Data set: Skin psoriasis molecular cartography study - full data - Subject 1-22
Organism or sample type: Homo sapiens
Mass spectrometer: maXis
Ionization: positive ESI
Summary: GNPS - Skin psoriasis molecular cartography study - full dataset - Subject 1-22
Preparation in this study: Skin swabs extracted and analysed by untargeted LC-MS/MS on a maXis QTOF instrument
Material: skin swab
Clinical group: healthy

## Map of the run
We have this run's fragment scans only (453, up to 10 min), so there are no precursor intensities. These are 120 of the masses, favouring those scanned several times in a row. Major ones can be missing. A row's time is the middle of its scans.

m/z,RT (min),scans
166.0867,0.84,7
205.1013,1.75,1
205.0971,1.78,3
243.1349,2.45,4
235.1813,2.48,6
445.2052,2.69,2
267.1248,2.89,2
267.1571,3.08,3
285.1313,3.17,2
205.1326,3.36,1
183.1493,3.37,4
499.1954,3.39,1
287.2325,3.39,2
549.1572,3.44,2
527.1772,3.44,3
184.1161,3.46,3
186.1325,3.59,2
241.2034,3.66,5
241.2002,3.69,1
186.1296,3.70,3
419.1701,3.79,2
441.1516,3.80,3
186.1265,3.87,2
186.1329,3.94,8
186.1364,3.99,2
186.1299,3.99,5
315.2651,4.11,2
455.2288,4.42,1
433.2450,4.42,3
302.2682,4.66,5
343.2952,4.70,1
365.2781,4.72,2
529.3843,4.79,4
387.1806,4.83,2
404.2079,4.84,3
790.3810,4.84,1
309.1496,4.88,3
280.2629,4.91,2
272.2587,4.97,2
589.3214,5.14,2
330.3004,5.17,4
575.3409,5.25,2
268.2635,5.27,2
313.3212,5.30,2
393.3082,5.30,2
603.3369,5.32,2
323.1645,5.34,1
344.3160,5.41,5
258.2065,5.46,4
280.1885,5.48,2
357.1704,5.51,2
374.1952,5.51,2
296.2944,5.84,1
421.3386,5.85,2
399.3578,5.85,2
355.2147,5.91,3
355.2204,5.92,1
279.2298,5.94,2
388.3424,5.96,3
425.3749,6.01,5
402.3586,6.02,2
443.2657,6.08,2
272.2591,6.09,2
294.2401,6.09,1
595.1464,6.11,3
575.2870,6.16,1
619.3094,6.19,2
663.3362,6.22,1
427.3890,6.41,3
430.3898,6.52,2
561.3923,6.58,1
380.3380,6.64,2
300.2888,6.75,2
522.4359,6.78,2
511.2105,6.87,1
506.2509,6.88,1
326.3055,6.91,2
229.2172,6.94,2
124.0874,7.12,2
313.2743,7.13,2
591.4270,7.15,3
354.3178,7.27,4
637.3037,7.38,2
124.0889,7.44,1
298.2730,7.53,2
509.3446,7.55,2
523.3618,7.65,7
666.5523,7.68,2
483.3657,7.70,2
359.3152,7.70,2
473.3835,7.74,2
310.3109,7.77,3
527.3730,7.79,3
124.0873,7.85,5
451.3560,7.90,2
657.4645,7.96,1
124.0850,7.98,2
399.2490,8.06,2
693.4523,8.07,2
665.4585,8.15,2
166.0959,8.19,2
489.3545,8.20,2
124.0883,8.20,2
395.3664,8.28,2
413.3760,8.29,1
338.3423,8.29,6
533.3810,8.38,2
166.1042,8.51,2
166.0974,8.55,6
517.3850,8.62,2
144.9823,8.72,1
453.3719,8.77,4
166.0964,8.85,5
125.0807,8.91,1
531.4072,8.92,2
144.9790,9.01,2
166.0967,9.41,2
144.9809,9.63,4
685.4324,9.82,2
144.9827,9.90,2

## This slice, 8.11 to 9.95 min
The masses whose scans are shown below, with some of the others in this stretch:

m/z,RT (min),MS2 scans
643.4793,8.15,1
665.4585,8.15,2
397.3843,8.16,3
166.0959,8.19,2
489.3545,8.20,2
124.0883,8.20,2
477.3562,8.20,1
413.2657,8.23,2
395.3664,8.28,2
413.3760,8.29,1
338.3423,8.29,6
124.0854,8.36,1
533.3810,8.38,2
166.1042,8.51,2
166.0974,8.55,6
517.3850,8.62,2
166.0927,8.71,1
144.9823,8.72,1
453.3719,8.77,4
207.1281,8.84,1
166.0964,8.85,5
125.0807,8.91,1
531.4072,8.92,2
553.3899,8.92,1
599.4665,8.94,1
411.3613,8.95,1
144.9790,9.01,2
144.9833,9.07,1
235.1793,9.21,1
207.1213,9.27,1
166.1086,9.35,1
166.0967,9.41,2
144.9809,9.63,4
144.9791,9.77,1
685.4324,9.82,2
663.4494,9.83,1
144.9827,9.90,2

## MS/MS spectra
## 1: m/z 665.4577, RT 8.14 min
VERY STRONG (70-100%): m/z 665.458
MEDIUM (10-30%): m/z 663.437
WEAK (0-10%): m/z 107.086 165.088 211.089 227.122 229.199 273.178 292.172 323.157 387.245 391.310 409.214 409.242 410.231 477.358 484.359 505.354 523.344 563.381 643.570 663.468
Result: Best ion formula, uncertain: C36H66NaO9+. This ion alone may not settle the call.

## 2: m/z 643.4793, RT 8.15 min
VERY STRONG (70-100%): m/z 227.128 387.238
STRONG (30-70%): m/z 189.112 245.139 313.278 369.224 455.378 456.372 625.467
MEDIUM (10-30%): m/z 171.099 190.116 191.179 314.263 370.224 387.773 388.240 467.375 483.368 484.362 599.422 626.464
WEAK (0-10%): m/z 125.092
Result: Best ion formula, uncertain: C36H67O9+.
Assigned peaks:
  625.467 C36H65O8+ (H2O lost)
  483.368 C28H51O6+
  467.375 C28H51O5+
  387.238 C20H35O7+
  245.139 C12H21O5+
  227.128 C12H19O4+
  191.179 C14H23+
  189.112 C9H17O4+

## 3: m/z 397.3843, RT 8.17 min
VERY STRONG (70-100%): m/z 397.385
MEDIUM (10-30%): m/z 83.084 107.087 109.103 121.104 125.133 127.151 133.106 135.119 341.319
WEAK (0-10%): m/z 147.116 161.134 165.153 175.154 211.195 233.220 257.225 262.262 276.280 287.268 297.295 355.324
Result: Best ion formula, uncertain: C29H49+. A better scan would help confirm this.

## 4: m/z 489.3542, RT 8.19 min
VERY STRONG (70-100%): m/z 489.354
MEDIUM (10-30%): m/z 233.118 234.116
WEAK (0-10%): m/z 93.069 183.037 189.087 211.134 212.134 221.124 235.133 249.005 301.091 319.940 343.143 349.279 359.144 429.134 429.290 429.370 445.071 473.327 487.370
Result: Best ion formula, uncertain: C30H49O5+. A better scan would help confirm this.

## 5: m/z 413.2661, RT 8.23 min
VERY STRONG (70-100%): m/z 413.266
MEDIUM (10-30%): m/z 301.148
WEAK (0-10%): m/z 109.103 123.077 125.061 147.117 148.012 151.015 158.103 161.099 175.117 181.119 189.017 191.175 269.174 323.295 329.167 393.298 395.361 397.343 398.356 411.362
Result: C24H38NaO4+; most likely C24H38O4 as [M+Na]+. No structure assigned.

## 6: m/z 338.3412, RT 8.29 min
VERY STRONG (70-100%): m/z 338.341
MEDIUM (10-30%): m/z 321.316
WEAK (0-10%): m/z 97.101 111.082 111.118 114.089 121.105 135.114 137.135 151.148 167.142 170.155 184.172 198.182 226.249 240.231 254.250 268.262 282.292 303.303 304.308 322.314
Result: Likely the lipid FA 22:1 amide (C22H43NO, [M+H]+). Confidence 0.89.
Assigned peaks:
  338.341 C22H44NO+ precursor
  321.316 C22H41O+ (NH3 lost)
  303.303 C22H39+ (H2O + NH3 lost)
  268.262 C17H34NO+ (C5H10 lost)
  254.250 C16H32NO+ (C6H12 lost)
  240.231 C15H30NO+ (C7H14 lost)
  170.155 C10H20NO+
  167.142 C11H19O+
  151.148 C11H19+
  97.101 C7H13+

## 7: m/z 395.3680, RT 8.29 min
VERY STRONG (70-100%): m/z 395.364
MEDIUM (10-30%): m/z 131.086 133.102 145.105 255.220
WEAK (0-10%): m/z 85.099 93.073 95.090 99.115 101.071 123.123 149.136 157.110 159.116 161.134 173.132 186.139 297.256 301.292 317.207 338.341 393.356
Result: Best ion formula, uncertain: C29H47+. A better scan would help confirm this.

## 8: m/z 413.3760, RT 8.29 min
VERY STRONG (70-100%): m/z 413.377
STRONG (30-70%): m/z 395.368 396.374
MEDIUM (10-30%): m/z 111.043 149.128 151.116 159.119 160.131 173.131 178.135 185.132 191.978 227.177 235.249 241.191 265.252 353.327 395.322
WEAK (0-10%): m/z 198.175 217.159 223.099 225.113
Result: Best ion formula, uncertain: C29H49O+.

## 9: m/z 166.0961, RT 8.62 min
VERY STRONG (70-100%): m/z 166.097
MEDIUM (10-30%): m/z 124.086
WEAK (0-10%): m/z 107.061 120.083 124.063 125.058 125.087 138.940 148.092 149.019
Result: Best ion formula, uncertain: C8H12N3O+. A better scan would help confirm this. Confidence 0.63.
Assigned peaks:
  166.097 C8H12N3O+ precursor
  125.058 C5H7N3O+•
  124.086 C6H10N3+ (C2H2O lost)
  124.063 C6H8N2O+•
  107.061 C6H7N2+ (C2H5NO lost)

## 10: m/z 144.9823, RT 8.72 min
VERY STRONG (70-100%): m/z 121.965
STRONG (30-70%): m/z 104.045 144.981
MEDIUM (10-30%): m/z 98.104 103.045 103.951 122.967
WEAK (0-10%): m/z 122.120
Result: Reads as inorganic or metal-containing ion. Confidence 0.80.

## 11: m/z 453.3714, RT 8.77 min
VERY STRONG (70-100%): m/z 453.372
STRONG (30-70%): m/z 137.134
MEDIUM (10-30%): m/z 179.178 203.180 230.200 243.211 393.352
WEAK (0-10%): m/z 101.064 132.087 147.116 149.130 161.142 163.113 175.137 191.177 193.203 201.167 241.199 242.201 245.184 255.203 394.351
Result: Best ion formula, uncertain: C31H49O2+.

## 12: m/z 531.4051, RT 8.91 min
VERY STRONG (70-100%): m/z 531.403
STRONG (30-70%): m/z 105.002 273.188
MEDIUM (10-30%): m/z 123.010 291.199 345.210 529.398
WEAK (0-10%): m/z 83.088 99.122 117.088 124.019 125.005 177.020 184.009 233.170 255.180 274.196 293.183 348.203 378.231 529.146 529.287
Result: Composition C30H59O5S+; not identified further.

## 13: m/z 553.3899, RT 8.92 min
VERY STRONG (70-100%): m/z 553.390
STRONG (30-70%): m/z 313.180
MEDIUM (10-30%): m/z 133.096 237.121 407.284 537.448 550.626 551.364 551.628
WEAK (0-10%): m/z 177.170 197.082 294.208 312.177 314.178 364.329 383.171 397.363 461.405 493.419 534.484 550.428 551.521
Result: Best ion formula, uncertain: C33H54NaO5+. A better scan would help confirm this.

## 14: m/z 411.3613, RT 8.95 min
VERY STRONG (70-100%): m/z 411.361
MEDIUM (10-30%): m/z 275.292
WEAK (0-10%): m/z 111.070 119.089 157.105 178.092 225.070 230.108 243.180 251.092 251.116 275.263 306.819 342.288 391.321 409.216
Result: Best ion formula, uncertain: C29H47O+. A better scan would help confirm this.

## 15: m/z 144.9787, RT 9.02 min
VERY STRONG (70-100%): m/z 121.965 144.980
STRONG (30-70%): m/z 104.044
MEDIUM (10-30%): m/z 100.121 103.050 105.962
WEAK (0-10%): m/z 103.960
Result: Reads as inorganic or metal-containing ion. A better scan would help confirm this. Confidence 0.74.

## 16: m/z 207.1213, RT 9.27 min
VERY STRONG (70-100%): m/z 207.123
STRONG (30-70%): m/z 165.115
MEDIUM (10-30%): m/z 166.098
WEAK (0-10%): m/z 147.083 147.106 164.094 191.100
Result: Best ion formula, uncertain: C8H16N4NaO+. This ion alone may not settle the call. Confidence 0.90.
Assigned peaks:
  207.123 C8H16N4NaO+ precursor
  166.098 C8H12N3O+
  165.115 C8H13N4+

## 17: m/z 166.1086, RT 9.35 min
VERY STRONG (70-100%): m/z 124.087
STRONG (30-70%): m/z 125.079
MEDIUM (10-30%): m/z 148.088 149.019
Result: Best ion formula, uncertain: C7H12N5+. A better scan would help confirm this. Confidence 0.69.
Assigned peaks:
  124.087 C6H10N3+ (CH2N2 lost)

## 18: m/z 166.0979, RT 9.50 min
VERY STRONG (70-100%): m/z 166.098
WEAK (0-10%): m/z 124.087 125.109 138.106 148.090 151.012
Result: Best ion formula, uncertain: C8H12N3O+. A better scan would help confirm this.

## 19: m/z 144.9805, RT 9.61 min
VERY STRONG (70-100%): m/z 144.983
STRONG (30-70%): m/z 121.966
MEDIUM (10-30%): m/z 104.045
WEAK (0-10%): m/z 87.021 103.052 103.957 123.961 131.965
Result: Best ion formula, uncertain: C2H7ClO3P+. A better scan would help confirm this.

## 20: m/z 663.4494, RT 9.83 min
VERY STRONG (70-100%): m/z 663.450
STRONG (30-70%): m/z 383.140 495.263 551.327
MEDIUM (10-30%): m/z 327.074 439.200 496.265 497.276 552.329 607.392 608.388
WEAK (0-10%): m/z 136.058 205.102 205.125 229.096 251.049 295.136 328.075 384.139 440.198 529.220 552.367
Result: C42H64O4P+; most likely C42H63O4P as [M+H]+. No structure assigned. A better scan would help confirm this. Confidence 0.78.
Assigned peaks:
  663.450 C42H64O4P+ precursor
  607.392 C38H56O4P+ (C4H8 lost)
  551.327 C34H48O4P+
  495.263 C30H40O4P+
  439.200 C26H32O4P+
  383.140 C22H24O4P+
  205.102 C16H13+
Candidates for C42H63O4P [M+H]+, with the chance of each:
  Tris(2,4-di-tert-butylphenyl)phosphate, CC(C)(C)c1ccc(OP(=O)(Oc2ccc(C(C)(C)C)cc2C(C)(C)C)Oc2ccc(C(C)(C)C)cc2C(C)(C)C)c(C(C)(C)C)c1 (0.12)
  none of these (0.88)

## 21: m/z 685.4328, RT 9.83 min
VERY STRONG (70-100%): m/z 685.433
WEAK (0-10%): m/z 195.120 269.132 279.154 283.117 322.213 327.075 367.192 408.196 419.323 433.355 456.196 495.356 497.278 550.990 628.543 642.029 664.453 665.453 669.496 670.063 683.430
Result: Elutes with scan 20, and the two masses fit one molecule, C42H63O4P, as [M+H]+ there and [M+Na]+ here. So this ion is probably C42H63NaO4P+.

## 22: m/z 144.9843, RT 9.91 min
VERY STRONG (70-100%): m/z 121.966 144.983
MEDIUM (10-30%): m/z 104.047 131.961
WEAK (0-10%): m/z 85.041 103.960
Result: Best ion formula, uncertain: C5H2N2NaS+. Some main peaks are unassigned, so the spectrum may be mixed.

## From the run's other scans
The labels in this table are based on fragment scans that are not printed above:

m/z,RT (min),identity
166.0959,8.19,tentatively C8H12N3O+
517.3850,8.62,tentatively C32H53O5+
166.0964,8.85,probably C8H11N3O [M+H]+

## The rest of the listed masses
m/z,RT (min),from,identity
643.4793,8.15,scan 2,tentatively C36H67O9+
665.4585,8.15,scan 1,tentatively C36H66NaO9+
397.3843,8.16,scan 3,tentatively C29H49+
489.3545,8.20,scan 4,tentatively C30H49O5+
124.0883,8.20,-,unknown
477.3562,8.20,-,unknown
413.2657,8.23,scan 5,probably C24H38O4 [M+Na]+
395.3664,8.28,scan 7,tentatively C29H47+
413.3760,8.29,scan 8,tentatively C29H49O+
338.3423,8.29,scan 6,"likely FA 22:1 amide, C22H43NO [M+H]+, usually a lab contaminant"
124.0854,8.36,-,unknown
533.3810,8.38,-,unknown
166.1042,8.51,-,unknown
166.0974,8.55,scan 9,tentatively C8H12N3O+
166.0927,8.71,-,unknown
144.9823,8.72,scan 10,probably an inorganic or metal-containing ion
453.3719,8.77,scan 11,tentatively C31H49O2+
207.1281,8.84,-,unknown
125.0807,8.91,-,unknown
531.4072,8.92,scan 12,probably C30H59O5S+
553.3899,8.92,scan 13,tentatively C33H54NaO5+
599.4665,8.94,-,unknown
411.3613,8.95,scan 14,tentatively C29H47O+
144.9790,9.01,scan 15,probably an inorganic or metal-containing ion
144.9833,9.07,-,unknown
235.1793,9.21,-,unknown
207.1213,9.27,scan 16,tentatively C8H16N4NaO+
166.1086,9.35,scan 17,tentatively C7H12N5+
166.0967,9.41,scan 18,tentatively C8H12N3O+
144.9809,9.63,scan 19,tentatively C2H7ClO3P+
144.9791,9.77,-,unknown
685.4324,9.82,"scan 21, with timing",probably [M+Na]+ of the molecule that gives 663.4494 (C42H63O4P)
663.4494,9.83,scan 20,probably C42H63O4P [M+H]+
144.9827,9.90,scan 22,tentatively C5H2N2NaS+ (the spectrum may be mixed)

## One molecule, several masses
- At 9.83 min, 2 masses probably come from one molecule, C42H63O4P: 663.4494 [M+H]+ and 685.4324 [M+Na]+.